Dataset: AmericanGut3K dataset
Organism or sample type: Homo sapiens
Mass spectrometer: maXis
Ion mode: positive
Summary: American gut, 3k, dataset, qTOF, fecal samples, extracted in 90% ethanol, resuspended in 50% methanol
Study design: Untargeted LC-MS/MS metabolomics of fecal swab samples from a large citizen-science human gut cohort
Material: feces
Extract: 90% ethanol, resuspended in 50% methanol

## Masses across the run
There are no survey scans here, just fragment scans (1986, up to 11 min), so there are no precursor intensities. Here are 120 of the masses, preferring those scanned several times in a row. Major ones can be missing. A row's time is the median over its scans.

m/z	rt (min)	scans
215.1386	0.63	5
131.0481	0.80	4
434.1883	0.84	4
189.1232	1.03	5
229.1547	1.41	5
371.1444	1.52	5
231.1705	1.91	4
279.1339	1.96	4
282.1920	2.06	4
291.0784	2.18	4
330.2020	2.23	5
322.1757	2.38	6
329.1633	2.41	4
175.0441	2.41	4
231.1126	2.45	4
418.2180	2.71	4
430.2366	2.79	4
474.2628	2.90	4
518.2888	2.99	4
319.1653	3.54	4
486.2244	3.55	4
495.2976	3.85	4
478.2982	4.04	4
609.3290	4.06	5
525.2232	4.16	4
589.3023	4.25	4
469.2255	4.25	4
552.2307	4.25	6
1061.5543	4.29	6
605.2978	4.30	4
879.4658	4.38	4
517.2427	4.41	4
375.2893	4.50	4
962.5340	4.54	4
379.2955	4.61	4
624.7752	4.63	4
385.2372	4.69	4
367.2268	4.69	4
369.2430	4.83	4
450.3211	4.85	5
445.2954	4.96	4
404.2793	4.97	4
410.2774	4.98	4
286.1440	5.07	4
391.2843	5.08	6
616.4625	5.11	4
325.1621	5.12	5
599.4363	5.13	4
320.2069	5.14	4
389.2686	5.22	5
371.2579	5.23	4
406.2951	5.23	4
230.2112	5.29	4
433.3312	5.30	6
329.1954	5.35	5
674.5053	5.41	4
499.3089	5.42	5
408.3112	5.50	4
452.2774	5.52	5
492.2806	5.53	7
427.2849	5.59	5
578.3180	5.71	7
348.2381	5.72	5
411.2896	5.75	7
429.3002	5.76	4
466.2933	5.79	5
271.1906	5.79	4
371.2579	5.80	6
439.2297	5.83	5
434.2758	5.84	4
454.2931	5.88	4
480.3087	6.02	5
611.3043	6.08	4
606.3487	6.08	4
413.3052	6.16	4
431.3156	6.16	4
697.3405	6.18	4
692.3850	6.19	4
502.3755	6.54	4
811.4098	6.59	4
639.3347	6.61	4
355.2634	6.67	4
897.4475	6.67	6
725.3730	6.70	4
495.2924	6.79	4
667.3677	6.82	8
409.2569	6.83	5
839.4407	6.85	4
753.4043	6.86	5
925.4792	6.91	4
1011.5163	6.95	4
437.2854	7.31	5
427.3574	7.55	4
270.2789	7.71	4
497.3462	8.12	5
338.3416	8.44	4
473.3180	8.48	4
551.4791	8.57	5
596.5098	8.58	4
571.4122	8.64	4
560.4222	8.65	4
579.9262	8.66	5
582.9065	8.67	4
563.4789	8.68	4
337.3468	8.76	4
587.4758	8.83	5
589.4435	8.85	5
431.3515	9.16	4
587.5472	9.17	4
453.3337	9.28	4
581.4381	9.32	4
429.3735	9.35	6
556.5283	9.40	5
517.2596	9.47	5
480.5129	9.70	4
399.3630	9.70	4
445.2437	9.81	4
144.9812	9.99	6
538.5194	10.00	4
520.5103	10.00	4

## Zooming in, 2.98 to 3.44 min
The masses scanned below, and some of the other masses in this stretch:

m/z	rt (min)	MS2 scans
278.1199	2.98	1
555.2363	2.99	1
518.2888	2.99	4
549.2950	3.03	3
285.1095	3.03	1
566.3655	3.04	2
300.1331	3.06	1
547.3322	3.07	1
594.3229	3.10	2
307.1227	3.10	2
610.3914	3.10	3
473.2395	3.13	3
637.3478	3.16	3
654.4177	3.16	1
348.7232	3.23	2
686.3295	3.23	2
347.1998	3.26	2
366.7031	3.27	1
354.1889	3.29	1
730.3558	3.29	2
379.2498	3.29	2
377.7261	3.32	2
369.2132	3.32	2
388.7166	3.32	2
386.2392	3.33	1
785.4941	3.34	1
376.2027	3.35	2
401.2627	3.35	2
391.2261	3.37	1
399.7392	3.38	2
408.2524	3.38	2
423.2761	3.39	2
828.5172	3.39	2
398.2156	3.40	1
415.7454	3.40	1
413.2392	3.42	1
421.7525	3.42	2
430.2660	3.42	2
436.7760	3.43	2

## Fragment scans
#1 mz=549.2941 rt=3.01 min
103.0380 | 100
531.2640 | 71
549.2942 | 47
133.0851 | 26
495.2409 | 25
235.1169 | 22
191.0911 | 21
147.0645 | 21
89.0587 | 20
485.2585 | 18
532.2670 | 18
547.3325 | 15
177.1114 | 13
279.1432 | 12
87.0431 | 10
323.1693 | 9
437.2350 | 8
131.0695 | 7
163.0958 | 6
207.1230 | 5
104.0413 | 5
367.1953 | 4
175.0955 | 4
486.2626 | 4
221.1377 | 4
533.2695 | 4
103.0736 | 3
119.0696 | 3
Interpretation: Fragments with one fitting formula: 103.0380 C4H7O3+, 89.0587 C4H9O2+, 87.0431 C4H7O2+. Commonly read as 89.0587 (polyethylene glycol unit), though other structures fit.

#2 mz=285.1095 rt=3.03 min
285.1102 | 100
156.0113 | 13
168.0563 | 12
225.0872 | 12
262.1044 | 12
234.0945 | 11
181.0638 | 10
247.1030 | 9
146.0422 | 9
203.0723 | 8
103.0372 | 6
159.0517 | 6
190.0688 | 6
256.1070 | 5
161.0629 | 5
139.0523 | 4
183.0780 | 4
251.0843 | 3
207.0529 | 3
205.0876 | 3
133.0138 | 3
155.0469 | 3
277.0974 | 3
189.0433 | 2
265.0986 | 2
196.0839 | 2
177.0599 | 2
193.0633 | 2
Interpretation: Ion formula probably C15H18NaO4+. This scan alone may not settle the call.

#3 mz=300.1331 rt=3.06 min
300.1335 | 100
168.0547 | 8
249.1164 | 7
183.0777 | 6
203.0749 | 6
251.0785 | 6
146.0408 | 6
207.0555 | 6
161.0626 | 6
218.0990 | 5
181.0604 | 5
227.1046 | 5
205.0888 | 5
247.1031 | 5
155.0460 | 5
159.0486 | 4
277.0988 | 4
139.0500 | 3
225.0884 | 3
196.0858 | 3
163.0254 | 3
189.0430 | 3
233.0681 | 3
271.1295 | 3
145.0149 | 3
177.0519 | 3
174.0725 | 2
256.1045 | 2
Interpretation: Ion formula probably C16H18N3O3+. This scan alone may not settle the call.

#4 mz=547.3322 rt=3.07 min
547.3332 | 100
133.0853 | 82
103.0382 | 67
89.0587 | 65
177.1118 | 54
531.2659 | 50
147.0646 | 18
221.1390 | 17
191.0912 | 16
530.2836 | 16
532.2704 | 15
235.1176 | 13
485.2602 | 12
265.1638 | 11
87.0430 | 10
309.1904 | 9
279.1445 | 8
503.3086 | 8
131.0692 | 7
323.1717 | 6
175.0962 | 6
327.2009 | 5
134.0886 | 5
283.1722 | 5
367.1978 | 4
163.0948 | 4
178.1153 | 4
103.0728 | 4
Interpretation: [M+H]+ of C24H50O13; best candidate, uncertain: dodecaethylene glycol, OCCOCCOCCOCCOCCOCCOCCOCCOCCOCCOCCOCCO. Confidence 0.55. Class: Organooxygen compounds.
Chance of each structure for C24H50O13 [M+H]+: 55% dodecaethylene glycol, OCCOCCOCCOCCOCCOCCOCCOCCOCCOCCOCCOCCO; 14% OCCOCCOCCOCCOCCOCCCCOCCOCCOCCOCCOCCOO; 31% not listed
Assigned peaks: 547.3332 C24H51O13+ precursor; 485.2602 C21H41O12+; 327.2009 C14H31O8+; 309.1904 C14H29O7+; 279.1445 C12H23O7+; 265.1638 C12H25O6+; 235.1176 C10H19O6+; 221.1390 C10H21O5+; 191.0912 C8H15O5+; 177.1118 C8H17O4+; 175.0962 C8H15O4+; 147.0646 C6H11O4+; 133.0853 C6H13O3+; 131.0692 C6H11O3+; 103.0382 C4H7O3+; 89.0587 C4H9O2+; 87.0430 C4H7O2+

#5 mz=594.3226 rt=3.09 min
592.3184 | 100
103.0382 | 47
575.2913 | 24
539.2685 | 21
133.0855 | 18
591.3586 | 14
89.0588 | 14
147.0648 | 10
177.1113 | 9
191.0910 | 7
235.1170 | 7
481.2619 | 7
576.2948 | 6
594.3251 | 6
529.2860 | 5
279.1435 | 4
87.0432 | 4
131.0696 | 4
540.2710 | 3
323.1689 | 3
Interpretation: Ion formula probably C30H45N5NaO6+. This spectrum alone may not be enough to confirm it. Much of the strong signal is not assigned to this ion.

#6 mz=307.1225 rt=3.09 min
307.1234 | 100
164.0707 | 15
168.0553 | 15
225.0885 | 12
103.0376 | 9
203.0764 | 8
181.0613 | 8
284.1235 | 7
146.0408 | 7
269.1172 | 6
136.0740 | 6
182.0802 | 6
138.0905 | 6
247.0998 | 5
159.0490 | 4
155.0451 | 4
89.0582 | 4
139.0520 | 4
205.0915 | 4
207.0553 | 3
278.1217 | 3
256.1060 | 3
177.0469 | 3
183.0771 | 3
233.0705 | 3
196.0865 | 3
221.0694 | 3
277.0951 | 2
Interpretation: Precursor loses C2H4O2 to 247.0998. Tentative formulas, best first: C14H19N4O2S+, score 0.10.

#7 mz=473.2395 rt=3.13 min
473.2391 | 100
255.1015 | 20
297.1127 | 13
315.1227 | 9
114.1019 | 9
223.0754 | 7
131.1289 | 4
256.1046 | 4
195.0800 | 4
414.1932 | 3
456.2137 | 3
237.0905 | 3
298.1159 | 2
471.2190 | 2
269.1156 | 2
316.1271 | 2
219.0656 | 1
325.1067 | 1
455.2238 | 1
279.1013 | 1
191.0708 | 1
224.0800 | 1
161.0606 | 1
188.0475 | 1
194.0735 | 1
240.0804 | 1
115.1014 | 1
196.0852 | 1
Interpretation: Precursor loses NH3 to 456.2137. Tentative formulas, best first: C24H33N4O6+, score 0.56. Under C24H33N4O6+: fragments: 456.2137 C24H30N3O6+, 325.1067 C19H17O5+, 315.1227 C18H19O5+, 297.1127 C18H17O4+, 279.1013 C18H15O3+, 269.1156 C17H17O3+, 255.1015 C16H15O3+, 237.0905 C16H13O2+, 223.0754 C15H11O2+, 195.0800 C14H11O+, 191.0708 C11H11O3+, 131.1289 C5H15N4+, 114.1019 C5H12N3+.

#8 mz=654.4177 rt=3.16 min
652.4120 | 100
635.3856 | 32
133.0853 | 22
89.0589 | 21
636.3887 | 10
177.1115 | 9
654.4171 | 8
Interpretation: [M+NH4]+ of C28H58O15, probably HO-PEG14-OH, OCCOCCOCCOCCOCCOCCOCCOCCOCCOCCOCCOCCOCCOCCO. The selected precursor is its M+2 isotope peak. Confidence 0.72.

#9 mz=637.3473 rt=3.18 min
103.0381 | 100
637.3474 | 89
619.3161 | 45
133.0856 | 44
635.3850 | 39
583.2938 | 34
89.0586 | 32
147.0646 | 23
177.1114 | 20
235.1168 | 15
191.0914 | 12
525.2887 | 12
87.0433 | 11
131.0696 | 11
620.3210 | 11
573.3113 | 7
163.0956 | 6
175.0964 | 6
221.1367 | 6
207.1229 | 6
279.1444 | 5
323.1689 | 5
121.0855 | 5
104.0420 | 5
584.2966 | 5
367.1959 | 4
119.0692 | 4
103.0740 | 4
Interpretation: Fragments with one fitting formula: 103.0381 C4H7O3+, 89.0586 C4H9O2+, 87.0433 C4H7O2+. Commonly read as 89.0586 (polyethylene glycol unit), though other structures fit. Tentative formulas, best first: C36H49N2O8+, score 0.13.

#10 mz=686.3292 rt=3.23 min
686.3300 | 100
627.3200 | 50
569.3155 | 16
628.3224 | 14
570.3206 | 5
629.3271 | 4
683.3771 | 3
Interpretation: Tentative formulas, best first: C33H53NO12P+, score 0.14.

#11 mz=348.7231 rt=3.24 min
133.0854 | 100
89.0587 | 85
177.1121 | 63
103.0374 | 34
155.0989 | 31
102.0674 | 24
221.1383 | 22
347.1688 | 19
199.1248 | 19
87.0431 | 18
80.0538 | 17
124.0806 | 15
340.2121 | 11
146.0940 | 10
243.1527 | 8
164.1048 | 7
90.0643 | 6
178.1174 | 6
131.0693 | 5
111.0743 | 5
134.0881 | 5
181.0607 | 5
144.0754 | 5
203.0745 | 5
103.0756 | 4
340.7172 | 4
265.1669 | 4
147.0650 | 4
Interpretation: Fragments with one fitting formula: 89.0587 C4H9O2+, 87.0431 C4H7O2+. Commonly read as 89.0587 (polyethylene glycol unit), though other structures fit.

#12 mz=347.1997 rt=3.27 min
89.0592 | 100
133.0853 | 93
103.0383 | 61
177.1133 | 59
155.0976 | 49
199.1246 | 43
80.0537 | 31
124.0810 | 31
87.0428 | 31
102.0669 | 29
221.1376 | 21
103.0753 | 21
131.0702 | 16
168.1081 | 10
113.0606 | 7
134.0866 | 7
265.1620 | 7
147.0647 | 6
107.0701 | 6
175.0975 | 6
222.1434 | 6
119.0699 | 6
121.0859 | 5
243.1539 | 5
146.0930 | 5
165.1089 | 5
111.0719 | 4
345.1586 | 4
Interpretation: Reads as magnesium adduct ion (MgC18H31N2OS+). Confidence 0.64.

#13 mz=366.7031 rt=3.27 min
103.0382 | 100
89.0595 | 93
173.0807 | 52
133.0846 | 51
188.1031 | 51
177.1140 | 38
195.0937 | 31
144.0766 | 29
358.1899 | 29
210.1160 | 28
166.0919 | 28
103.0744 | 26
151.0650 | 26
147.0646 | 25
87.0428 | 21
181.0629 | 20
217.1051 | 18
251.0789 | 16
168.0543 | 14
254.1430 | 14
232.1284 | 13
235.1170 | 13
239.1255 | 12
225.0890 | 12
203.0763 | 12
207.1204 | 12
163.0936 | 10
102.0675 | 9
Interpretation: Fragments with one fitting formula: 103.0382 C4H7O3+, 89.0595 C4H9O2+. Commonly read as 89.0595 (polyethylene glycol unit), though other structures fit.

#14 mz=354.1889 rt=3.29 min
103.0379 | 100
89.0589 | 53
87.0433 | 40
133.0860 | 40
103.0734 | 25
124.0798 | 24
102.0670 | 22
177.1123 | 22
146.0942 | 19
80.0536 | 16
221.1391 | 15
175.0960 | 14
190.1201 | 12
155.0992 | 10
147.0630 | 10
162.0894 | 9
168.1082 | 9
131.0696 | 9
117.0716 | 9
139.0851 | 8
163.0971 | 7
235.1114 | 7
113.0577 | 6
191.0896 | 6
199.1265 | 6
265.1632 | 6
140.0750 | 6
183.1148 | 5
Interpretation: Fragments with one fitting formula: 133.0860 C6H13O3+, 103.0379 C4H7O3+, 89.0589 C4H9O2+, 87.0433 C4H7O2+. Commonly read as 133.0860 (polyethylene glycol unit), 89.0589 (polyethylene glycol unit), though other structures fit.

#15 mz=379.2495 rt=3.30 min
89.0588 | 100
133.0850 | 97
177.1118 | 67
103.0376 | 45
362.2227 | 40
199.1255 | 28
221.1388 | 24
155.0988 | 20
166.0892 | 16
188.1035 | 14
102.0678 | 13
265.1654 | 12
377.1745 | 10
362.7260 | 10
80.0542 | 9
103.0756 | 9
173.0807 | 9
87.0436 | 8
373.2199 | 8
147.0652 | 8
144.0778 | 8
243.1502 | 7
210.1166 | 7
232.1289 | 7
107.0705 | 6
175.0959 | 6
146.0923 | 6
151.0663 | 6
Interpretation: Ion formula probably C22H35O5+. This scan alone may not settle the call. Confidence 0.64.
Assigned peaks: 175.0959 C8H15O4+; 173.0807 C8H13O4+; 147.0652 C6H11O4+; 107.0705 C4H11O3+; 103.0756 C5H11O2+; 87.0436 C4H7O2+

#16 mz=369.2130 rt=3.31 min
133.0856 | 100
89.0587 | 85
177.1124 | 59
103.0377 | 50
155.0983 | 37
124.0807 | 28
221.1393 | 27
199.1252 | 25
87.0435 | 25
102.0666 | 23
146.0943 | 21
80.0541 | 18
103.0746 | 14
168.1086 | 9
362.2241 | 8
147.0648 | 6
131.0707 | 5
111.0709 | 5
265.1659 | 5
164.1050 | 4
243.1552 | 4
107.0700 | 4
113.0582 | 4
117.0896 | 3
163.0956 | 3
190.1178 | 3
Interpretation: Reads as magnesium adduct ion (MgC15H36NO5Cl+). Confidence 0.52.

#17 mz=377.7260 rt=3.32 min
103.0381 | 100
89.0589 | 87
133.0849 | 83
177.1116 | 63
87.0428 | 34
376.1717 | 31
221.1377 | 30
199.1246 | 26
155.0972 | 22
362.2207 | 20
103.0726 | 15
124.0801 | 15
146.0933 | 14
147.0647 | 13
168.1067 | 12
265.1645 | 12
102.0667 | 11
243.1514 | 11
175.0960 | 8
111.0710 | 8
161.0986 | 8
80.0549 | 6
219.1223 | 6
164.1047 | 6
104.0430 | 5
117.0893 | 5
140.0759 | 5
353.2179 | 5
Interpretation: Fragments with one fitting formula: 103.0381 C4H7O3+, 89.0589 C4H9O2+. Commonly read as 89.0589 (polyethylene glycol unit), though other structures fit.

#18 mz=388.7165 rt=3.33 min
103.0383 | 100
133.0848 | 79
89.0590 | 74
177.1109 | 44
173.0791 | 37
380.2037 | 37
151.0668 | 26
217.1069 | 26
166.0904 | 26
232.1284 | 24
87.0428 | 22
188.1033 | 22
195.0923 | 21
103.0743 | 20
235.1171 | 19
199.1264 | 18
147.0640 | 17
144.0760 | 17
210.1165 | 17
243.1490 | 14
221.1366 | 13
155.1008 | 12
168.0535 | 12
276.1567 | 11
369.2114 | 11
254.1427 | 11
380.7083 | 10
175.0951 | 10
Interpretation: Fragments with one fitting formula: 144.0760 C5H10N3O2+, 103.0383 C4H7O3+, 89.0590 C4H9O2+. Commonly read as 89.0590 (polyethylene glycol unit), though other structures fit.

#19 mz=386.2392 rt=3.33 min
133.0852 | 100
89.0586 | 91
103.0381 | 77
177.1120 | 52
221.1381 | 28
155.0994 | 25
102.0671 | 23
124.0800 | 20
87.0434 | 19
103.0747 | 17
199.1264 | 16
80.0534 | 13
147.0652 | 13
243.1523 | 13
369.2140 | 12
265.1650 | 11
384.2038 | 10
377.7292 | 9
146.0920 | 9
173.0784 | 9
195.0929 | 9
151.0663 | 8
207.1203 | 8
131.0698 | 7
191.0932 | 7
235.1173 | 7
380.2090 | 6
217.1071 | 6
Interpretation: Ion formula probably C16H36NO9+. Confidence 0.58.
Assigned peaks: 265.1650 C12H25O6+ loss of C4H11NO3; 221.1381 C10H21O5+ loss of C6H15NO4; 177.1120 C8H17O4+; 147.0652 C6H11O4+; 133.0852 C6H13O3+; 131.0698 C6H11O3+; 103.0747 C5H11O2+; 103.0381 C4H7O3+; 89.0586 C4H9O2+; 87.0434 C4H7O2+

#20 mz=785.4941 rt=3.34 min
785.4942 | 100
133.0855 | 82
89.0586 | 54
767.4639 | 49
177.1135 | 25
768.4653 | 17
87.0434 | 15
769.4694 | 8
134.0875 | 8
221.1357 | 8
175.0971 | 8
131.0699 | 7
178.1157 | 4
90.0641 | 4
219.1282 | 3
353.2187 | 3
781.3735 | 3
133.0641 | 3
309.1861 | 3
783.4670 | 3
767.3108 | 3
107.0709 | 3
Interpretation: Ion formula probably C34H74NO18+. The selected precursor is its M+1 isotope peak. Confidence 0.70.

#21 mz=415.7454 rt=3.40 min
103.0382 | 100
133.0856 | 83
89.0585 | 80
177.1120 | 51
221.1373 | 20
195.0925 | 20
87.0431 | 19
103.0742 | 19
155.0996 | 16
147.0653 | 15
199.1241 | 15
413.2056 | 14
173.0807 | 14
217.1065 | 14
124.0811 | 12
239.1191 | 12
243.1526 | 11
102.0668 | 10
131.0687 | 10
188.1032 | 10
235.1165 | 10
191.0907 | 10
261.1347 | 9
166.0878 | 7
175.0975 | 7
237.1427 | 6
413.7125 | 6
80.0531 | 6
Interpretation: Fragments with one fitting formula: 103.0382 C4H7O3+, 89.0585 C4H9O2+, 87.0431 C4H7O2+. Commonly read as 89.0585 (polyethylene glycol unit), though other structures fit.

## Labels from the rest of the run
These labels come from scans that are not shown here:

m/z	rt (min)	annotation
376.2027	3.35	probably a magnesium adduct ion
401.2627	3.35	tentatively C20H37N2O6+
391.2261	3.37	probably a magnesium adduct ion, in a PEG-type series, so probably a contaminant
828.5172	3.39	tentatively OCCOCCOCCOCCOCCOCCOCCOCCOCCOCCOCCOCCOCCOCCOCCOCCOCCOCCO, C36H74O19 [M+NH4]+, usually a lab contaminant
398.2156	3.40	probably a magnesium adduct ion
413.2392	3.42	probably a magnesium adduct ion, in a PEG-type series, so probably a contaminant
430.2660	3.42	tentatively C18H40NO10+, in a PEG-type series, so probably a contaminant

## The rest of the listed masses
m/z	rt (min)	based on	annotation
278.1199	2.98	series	probably an ethoxylated polymer, one of a series with steps of C2H4O
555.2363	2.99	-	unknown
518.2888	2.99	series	probably an ethoxylated polymer, one of a series with steps of C2H4O
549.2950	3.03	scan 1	unknown
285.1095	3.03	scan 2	tentatively C15H18NaO4+
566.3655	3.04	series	probably an ethoxylated polymer, one of a series with steps of C2H4O
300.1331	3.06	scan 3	tentatively C16H18N3O3+
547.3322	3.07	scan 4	tentatively dodecaethylene glycol, C24H50O13 [M+H]+, usually a lab contaminant
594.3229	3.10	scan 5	tentatively C30H45N5NaO6+ (the spectrum may be mixed)
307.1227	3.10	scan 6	unknown
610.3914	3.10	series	probably an ethoxylated polymer, one of a series with steps of C2H4O
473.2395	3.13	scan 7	unknown
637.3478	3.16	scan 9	unknown
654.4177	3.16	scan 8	perhaps an isotope peak of C28H62NO15+, in a PEG-type series, so probably a contaminant
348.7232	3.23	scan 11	unknown
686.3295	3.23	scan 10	unknown
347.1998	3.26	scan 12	probably a magnesium adduct ion, in a PEG-type series, so probably a contaminant
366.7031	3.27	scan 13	unknown
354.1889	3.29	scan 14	unknown
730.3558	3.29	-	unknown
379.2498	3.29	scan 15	tentatively C22H35O5+, in a PEG-type series, so probably a contaminant
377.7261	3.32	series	probably an ethoxylated polymer, one of a series with steps of C2H4O
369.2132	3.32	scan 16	probably a magnesium adduct ion, in a PEG-type series, so probably a contaminant
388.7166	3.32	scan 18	unknown
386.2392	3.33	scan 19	tentatively C16H36NO9+, in a PEG-type series, so probably a contaminant
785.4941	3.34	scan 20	perhaps an isotope peak of C34H74NO18+
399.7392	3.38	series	probably an ethoxylated polymer, one of a series with steps of C2H4O
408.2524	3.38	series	probably an ethoxylated polymer, one of a series with steps of C2H4O
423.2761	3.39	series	probably an ethoxylated polymer, one of a series with steps of C2H4O
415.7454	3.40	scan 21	unknown
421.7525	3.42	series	probably an ethoxylated polymer, one of a series with steps of C2H4O
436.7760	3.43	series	probably an ethoxylated polymer, one of a series with steps of C2H4O